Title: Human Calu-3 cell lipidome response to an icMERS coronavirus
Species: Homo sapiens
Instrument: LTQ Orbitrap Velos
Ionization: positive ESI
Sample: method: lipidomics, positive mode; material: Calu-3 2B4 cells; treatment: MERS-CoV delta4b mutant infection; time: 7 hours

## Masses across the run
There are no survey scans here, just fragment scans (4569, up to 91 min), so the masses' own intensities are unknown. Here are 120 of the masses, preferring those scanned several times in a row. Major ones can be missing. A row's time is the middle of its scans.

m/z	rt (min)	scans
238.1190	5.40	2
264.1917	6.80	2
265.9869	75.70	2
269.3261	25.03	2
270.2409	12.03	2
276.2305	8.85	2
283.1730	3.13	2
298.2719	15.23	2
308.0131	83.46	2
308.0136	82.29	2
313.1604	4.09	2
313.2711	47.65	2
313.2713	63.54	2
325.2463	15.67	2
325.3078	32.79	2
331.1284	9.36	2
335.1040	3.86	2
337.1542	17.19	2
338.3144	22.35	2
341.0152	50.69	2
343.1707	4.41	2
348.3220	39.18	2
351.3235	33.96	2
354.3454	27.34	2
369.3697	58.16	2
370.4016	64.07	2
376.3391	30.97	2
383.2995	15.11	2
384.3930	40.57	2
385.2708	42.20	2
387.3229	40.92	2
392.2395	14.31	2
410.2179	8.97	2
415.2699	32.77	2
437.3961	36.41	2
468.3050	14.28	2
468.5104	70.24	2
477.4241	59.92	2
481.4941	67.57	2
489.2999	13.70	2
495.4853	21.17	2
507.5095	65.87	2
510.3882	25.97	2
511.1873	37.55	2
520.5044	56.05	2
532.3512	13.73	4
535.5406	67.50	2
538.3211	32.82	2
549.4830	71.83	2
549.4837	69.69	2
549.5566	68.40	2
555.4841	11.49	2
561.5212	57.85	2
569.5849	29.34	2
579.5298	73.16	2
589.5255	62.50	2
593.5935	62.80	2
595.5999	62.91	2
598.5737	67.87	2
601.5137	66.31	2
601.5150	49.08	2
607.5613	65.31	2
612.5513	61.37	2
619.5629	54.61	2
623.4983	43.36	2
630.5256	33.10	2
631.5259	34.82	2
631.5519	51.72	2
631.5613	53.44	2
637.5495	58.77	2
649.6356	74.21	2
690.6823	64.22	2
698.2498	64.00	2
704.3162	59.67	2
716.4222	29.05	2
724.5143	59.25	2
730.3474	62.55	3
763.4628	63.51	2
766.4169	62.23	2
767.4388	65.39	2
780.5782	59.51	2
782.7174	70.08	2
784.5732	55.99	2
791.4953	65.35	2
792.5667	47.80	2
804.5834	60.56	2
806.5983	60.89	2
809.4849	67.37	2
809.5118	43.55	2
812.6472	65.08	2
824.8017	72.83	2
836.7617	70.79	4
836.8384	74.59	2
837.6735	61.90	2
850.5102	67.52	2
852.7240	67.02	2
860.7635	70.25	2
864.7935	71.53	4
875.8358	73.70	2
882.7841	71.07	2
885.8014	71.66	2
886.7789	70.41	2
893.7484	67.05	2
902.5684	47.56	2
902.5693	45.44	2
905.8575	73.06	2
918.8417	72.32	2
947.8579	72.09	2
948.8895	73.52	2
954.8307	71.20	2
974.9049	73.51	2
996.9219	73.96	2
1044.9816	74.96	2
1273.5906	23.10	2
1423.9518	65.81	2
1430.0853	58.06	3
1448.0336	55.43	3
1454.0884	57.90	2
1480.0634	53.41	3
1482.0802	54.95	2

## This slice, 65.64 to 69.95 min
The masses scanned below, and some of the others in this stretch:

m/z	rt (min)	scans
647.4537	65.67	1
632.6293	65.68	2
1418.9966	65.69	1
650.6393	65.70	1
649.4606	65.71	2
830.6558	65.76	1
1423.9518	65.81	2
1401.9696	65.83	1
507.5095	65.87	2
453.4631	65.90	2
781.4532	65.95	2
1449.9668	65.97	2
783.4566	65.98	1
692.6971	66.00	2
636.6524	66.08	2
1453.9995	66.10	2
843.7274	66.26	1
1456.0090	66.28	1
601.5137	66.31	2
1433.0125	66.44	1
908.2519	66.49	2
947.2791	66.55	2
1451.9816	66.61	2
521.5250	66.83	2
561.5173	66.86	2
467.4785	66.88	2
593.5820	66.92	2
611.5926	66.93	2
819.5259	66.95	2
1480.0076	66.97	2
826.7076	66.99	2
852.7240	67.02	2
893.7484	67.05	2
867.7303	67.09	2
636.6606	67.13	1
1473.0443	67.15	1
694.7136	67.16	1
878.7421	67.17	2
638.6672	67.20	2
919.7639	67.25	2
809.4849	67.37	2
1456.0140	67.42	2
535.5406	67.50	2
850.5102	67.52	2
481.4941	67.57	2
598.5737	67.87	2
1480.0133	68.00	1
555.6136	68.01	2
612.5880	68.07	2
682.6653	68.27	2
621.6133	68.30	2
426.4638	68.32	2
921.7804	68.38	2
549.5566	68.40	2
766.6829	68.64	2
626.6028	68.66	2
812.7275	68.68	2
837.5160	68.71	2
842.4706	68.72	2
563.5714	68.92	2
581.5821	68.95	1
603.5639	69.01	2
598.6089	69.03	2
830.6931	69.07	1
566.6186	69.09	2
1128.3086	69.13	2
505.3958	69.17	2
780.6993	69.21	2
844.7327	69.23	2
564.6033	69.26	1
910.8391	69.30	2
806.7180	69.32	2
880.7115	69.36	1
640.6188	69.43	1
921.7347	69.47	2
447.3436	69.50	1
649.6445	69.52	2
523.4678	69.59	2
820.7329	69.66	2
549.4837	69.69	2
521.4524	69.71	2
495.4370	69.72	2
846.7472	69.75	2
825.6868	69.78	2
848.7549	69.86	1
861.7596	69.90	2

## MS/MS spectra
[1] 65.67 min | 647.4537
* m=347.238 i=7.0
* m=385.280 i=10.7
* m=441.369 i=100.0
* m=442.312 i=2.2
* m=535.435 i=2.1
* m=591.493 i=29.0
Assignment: The ion is C42H64O3P+. This scan alone may not settle the call.

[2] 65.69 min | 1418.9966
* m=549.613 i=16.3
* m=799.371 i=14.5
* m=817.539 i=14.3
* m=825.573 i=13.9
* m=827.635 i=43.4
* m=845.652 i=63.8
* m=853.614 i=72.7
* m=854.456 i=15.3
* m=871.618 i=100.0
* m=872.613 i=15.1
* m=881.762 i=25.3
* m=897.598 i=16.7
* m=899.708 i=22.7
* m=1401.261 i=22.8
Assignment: Ion formula probably C77H146NO17P2+. Much of the strong signal is not assigned to this ion.

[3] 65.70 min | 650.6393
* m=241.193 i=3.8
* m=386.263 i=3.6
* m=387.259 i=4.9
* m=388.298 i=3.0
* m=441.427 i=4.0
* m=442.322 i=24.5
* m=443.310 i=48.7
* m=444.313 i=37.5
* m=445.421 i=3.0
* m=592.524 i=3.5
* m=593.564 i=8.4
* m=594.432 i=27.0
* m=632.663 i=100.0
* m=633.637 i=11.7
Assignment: The ion is C42H84NO3+. This scan alone may not settle the call.

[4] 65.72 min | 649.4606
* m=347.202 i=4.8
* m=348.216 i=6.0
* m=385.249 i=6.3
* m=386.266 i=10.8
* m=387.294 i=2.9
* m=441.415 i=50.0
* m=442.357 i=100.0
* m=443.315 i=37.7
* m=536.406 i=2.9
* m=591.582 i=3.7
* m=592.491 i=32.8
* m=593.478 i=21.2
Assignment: Ion formula probably C42H64O3P+. The selected precursor is its M+2 isotope peak.

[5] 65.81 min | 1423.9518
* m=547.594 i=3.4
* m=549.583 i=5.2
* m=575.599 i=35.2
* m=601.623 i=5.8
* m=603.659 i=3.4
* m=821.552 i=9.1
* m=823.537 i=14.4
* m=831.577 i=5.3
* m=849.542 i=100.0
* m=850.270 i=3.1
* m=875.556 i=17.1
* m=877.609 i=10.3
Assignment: Ion formula probably C77H142NaO17P2+. This scan alone may not settle the call. Much of the strong signal is not assigned to this ion.

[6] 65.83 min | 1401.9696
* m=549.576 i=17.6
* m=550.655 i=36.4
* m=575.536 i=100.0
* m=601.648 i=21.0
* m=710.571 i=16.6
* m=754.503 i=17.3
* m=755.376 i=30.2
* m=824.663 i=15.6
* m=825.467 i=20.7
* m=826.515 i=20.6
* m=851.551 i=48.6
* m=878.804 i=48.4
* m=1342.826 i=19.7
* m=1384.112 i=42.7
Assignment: Ion formula probably C77H143O17P2+. This ion alone may not settle the call. Much of the strong signal is not assigned to this ion.

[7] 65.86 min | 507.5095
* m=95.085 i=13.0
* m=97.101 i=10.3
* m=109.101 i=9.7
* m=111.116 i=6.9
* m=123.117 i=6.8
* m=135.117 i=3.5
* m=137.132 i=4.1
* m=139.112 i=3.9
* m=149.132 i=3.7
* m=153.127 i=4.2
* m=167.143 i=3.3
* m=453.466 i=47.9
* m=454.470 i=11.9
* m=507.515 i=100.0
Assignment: Ion formula probably C34H67O2+. (p = 0.52).
Peaks:
- 95.085 C7H11+
- 97.101 C7H13+
- 109.101 C8H13+
- 111.116 C8H15+
- 123.117 C9H15+
- 135.117 C10H15+
- 137.132 C10H17+
- 139.112 C9H15O+
- 149.132 C11H17+
- 153.127 C10H17O+
- 167.143 C11H19O+
- 453.466 C30H61O2+ loss of C4H6
- 507.515 C34H67O2+ (precursor)

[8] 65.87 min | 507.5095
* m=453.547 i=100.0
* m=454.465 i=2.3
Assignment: Ion formula probably C34H67O2+. This scan alone may not settle the call. Much of the strong signal is not assigned to this ion.

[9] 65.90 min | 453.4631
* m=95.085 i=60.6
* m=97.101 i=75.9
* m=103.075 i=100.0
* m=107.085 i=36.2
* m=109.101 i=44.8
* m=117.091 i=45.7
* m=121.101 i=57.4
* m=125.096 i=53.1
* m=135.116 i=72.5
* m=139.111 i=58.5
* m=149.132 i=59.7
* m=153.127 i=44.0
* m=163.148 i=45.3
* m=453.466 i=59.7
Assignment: Ion formula probably C30H61O2+. (p = 0.81). Likely class: Fatty Acyls.
Peaks:
- 95.085 C7H11+
- 97.101 C7H13+
- 103.075 C5H11O2+
- 107.085 C8H11+
- 109.101 C8H13+
- 117.091 C6H13O2+
- 121.101 C9H13+
- 125.096 C8H13O+
- 135.116 C10H15+
- 139.111 C9H15O+
- 149.132 C11H17+
- 153.127 C10H17O+
- 163.148 C12H19+
- 453.466 C30H61O2+ (precursor)

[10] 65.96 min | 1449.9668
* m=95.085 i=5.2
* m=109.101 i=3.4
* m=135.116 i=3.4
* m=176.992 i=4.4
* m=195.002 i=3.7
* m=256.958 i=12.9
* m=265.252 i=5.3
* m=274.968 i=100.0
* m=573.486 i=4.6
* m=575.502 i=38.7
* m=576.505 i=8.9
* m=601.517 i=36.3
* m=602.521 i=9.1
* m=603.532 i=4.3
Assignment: Ion formula probably C79H144NaO17P2+. (p = 0.64).
Peaks:
- 95.085 C7H11+
- 176.992 C3H7NaO5P+
- 256.958 C3H8NaO8P2+
- 265.252 C18H33O+
- 274.968 C3H10NaO9P2+

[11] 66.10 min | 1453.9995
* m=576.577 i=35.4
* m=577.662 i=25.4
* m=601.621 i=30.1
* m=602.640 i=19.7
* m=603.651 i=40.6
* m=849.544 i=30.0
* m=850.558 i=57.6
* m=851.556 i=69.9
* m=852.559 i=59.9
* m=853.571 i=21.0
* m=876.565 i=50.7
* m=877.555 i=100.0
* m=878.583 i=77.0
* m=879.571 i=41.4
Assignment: Ion formula probably C81H147O17P2+. This ion alone may not settle the call. Much of the strong signal is not assigned to this ion.

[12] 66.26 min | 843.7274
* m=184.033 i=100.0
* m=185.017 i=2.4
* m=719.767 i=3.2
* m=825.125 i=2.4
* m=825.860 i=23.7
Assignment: Ion formula probably C49H100N2O6P+. This scan alone may not settle the call.

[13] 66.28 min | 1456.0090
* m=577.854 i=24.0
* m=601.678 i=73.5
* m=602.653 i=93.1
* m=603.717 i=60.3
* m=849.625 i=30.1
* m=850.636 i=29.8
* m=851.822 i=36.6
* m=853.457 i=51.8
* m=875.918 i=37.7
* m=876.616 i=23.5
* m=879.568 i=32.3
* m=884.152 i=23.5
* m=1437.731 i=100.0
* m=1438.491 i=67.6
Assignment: Ion formula probably C81H149O17P2+. This ion alone may not settle the call. Much of the strong signal is not assigned to this ion.

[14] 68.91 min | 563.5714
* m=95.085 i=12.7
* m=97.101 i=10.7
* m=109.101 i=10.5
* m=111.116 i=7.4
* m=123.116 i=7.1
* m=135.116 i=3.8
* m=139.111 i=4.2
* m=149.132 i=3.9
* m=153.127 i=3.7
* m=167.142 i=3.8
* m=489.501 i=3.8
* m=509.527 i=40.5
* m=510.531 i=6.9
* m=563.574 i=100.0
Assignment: Ion formula probably C38H75O2+. This scan alone may not settle the call. (p = 0.72).
Peaks:
- 95.085 C7H11+
- 97.101 C7H13+
- 109.101 C8H13+
- 111.116 C8H15+
- 123.116 C9H15+
- 135.116 C10H15+
- 139.111 C9H15O+
- 149.132 C11H17+
- 153.127 C10H17O+
- 167.142 C11H19O+
- 489.501 C34H65O+ loss of C4H10O
- 509.527 C34H69O2+ loss of C4H6
- 563.574 C38H75O2+ (precursor)

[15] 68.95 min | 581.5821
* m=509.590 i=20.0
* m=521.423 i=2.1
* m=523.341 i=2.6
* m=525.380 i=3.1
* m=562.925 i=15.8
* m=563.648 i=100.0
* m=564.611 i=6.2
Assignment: Ion formula probably C38H77O3+. This ion alone may not settle the call.

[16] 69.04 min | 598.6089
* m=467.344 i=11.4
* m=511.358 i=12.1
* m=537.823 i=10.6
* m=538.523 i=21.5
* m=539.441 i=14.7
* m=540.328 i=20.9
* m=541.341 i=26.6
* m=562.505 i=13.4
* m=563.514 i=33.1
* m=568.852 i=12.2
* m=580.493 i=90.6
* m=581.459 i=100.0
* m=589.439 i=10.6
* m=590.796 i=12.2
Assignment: Ion formula probably C38H80NO3+. This scan alone may not settle the call.

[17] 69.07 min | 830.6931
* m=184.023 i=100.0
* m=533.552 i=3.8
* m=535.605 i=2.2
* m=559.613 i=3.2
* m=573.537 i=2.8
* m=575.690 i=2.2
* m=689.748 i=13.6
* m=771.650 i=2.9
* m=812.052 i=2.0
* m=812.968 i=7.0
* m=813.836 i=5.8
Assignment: Ion formula probably C48H97NO7P+. This scan alone may not settle the call.

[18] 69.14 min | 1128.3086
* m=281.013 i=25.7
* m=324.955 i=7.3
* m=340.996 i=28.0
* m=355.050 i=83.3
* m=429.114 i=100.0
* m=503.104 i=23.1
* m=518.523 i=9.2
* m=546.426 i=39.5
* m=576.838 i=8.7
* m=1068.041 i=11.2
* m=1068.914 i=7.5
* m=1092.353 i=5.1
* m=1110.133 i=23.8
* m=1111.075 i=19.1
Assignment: Likely siloxane background ion. This scan alone may not settle the call. (p = 0.93)

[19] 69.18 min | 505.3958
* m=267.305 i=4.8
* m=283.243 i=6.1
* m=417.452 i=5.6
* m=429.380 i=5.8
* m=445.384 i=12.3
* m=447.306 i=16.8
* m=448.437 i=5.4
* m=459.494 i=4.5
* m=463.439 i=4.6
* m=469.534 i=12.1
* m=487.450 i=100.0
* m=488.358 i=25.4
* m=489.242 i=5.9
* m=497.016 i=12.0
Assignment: Ion formula probably C30H53N2O4+. This scan alone may not settle the call.

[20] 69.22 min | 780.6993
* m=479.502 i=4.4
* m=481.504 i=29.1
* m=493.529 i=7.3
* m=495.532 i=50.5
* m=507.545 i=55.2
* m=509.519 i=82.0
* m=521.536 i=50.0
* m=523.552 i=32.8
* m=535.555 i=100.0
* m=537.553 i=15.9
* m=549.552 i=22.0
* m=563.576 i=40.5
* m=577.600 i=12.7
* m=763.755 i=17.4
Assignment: Ion formula probably C48H94NO6+. This scan alone may not settle the call.

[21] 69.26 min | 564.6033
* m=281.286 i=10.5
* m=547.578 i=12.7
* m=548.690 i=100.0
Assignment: Ion formula probably C38H78NO+.

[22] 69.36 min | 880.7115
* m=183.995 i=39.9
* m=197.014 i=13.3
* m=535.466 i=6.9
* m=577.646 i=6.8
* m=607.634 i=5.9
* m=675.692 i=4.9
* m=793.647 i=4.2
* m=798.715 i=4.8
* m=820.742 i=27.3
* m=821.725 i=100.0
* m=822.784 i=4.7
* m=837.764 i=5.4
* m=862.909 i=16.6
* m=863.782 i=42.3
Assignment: Ion formula probably C52H99NO7P+. This scan alone may not settle the call.

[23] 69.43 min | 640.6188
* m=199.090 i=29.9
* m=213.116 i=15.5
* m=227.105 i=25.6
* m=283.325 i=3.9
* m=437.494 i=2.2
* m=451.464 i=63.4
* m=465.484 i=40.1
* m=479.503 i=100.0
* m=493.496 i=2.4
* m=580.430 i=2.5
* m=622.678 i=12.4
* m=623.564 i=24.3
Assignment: Ion formula probably C40H82NO4+. This scan alone may not settle the call.

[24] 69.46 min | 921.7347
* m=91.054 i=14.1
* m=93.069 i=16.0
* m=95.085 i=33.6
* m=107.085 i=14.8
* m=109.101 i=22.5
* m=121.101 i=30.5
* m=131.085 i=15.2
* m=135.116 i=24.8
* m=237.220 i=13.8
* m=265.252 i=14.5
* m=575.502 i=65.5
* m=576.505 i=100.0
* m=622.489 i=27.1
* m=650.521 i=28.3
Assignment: Small ions: 135.116 C10H15+, 131.085 C10H11+, 121.101 C9H13+, 109.101 C8H13+, 107.085 C8H11+, 95.085 C7H11+, 93.069 C7H9+, 91.054 C7H7+. No confident formula. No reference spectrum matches.

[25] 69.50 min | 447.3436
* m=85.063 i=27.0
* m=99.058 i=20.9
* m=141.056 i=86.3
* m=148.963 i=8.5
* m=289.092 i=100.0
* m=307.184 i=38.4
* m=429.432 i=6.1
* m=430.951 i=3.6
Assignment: Ion formula probably C28H47O4+. This scan alone may not settle the call. Much of the strong signal is not assigned to this ion.

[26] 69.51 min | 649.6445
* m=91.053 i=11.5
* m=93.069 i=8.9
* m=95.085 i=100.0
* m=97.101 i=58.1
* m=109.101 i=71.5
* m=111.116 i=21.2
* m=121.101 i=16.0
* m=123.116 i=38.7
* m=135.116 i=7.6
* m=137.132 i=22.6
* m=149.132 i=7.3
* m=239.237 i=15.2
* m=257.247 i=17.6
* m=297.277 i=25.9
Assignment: Ion formula probably C43H85O3+. This ion alone may not settle the call. (p = 0.64).
Peaks:
- 91.053 C7H7+
- 93.069 C7H9+
- 95.085 C7H11+
- 97.101 C7H13+
- 109.101 C8H13+
- 111.116 C8H15+
- 121.101 C9H13+
- 123.116 C9H15+
- 135.116 C10H15+
- 137.132 C10H17+
- 149.132 C11H17+
- 239.237 C16H31O+
- 257.247 C16H33O2+
- 297.277 C19H37O2+

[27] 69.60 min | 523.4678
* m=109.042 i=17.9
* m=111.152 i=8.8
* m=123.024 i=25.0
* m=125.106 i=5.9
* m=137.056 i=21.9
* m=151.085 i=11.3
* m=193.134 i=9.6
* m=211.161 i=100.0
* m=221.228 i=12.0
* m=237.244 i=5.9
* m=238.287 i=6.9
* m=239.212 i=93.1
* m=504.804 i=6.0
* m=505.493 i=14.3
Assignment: The ion is C33H63O4+. This scan alone may not settle the call.

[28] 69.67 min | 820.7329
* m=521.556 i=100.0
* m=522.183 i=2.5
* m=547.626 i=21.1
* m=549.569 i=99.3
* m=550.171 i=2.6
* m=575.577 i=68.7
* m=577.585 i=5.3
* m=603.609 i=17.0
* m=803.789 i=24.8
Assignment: The ion is C51H98NO6+. This scan alone may not settle the call.

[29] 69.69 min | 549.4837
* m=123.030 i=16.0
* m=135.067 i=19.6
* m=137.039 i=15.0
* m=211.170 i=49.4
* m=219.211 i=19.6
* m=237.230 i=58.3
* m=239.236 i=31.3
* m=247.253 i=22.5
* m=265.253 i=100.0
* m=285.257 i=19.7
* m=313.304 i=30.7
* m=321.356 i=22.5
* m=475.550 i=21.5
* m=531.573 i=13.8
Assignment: Ion formula probably C35H65O4+.

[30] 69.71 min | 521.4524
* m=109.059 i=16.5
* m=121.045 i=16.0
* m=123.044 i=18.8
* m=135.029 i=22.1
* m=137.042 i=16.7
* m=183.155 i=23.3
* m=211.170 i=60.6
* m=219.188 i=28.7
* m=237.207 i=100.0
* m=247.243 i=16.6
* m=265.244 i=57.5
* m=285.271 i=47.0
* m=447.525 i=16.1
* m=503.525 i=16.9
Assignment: The ion is C33H61O4+. This scan alone may not settle the call.

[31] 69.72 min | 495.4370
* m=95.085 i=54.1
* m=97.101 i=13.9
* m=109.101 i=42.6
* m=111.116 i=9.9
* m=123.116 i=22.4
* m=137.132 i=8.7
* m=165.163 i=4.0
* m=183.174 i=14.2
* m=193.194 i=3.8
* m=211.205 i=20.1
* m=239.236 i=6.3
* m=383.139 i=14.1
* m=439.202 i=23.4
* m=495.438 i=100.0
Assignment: Ion formula probably C31H59O4+.
Peaks:
- 95.085 C7H11+
- 97.101 C7H13+
- 109.101 C8H13+
- 111.116 C8H15+
- 123.116 C9H15+
- 137.132 C10H17+
- 165.163 C12H21+
- 183.174 C12H23O+
- 193.194 C14H25+
- 211.205 C14H27O+
- 239.236 C16H31O+
- 495.438 C31H59O4+ (precursor)

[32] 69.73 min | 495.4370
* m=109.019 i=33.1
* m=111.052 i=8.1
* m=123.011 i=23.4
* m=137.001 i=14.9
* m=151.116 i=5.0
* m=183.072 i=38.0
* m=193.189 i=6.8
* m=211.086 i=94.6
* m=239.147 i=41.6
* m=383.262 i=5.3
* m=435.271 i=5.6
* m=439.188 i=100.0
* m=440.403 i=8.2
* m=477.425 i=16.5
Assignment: The ion is C31H59O4+. This scan alone may not settle the call. Much of the strong signal is not assigned to this ion.

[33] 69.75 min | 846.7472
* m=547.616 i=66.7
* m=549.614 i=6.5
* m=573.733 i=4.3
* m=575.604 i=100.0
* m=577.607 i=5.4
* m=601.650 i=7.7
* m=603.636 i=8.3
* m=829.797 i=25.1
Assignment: The ion is C53H100NO6+. This scan alone may not settle the call.

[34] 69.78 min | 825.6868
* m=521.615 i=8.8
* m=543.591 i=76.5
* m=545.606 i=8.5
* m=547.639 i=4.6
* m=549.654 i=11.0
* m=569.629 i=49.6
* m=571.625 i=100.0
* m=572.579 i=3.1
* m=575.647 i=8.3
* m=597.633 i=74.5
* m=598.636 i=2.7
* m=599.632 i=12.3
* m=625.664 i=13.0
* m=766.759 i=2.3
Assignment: The ion is C51H94NaO6+. This scan alone may not settle the call.

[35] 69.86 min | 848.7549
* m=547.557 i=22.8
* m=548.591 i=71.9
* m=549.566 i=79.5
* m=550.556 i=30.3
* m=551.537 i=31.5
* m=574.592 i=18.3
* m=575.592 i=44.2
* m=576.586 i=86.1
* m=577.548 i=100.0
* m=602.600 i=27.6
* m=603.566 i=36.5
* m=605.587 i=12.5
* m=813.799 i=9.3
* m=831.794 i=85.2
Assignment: Ion formula probably C53H100NO6+. The selected precursor is its M+2 isotope peak.

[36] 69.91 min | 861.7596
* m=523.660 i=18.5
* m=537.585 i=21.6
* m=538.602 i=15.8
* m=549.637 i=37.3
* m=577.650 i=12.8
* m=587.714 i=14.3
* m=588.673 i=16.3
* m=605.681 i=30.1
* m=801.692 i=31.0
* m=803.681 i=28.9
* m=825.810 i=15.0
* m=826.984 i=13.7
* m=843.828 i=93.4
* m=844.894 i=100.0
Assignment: Ion formula probably C53H101N2O6+. This ion alone may not settle the call.

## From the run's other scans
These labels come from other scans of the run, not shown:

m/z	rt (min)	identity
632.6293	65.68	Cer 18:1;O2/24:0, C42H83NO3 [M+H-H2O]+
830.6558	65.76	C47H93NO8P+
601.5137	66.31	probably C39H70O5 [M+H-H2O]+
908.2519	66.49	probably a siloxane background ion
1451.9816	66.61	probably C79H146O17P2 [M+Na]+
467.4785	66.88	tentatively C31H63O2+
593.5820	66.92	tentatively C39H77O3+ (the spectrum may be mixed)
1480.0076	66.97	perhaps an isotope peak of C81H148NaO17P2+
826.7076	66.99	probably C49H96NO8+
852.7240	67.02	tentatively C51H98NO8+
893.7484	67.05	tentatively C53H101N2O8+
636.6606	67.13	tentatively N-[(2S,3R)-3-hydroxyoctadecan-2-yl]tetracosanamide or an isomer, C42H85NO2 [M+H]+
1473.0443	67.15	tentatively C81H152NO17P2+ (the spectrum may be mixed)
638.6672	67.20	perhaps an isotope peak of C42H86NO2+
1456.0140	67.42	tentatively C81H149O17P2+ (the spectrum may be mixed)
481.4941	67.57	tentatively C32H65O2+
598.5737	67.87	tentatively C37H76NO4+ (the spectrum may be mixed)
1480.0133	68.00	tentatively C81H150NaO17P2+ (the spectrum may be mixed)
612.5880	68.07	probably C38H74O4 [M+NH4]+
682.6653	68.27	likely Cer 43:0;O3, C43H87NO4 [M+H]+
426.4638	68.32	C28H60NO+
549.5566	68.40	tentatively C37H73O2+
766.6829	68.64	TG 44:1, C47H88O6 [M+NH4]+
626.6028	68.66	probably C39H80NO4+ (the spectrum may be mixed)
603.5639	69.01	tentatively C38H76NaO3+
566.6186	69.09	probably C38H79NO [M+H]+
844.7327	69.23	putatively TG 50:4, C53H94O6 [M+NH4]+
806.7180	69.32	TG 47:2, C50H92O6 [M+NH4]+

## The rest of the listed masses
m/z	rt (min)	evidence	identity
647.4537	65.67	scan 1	probably C42H64O3P+
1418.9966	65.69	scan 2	tentatively C77H146NO17P2+ (the spectrum may be mixed)
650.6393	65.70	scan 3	probably C42H84NO3+
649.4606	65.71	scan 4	perhaps an isotope peak of C42H64O3P+
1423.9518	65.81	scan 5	tentatively C77H142NaO17P2+ (the spectrum may be mixed)
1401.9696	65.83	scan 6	tentatively C77H143O17P2+ (the spectrum may be mixed)
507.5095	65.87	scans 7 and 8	tentatively C34H67O2+
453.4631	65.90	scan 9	tentatively C30H61O2+
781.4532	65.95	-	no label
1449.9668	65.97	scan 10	tentatively C79H144NaO17P2+
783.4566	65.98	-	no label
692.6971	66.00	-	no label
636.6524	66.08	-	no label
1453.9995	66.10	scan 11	tentatively C81H147O17P2+ (the spectrum may be mixed)
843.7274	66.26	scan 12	tentatively C49H100N2O6P+
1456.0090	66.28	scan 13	tentatively C81H149O17P2+ (the spectrum may be mixed)
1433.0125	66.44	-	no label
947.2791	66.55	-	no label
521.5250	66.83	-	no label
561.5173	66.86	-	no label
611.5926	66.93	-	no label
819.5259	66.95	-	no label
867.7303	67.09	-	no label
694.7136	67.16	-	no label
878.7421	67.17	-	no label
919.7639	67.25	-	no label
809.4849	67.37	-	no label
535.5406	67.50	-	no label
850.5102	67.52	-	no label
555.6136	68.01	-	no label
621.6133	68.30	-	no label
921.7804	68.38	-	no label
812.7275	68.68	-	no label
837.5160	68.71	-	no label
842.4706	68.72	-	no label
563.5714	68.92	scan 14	tentatively C38H75O2+
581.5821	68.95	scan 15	tentatively C38H77O3+
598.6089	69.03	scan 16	tentatively C38H80NO3+
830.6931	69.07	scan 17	tentatively C48H97NO7P+
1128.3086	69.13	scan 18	probably a siloxane background ion
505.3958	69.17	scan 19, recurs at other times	tentatively C30H53N2O4+ (perhaps background, or a peak's tail)
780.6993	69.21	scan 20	tentatively C48H94NO6+
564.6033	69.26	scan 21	tentatively C38H78NO+
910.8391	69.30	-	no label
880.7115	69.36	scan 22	tentatively C52H99NO7P+
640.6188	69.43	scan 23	tentatively C40H82NO4+
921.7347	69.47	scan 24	no label
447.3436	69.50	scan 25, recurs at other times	tentatively C28H47O4+ (the spectrum may be mixed) (perhaps background, or a peak's tail)
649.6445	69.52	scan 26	tentatively C43H85O3+
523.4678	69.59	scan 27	probably C33H63O4+
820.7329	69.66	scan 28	probably C51H98NO6+
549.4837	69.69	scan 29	tentatively C35H65O4+
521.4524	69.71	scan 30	probably C33H61O4+
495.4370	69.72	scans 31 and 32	tentatively C31H59O4+
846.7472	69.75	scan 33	probably C53H100NO6+
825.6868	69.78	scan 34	probably C51H94NaO6+
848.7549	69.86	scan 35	perhaps an isotope peak of C53H100NO6+
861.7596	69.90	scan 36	tentatively C53H101N2O6+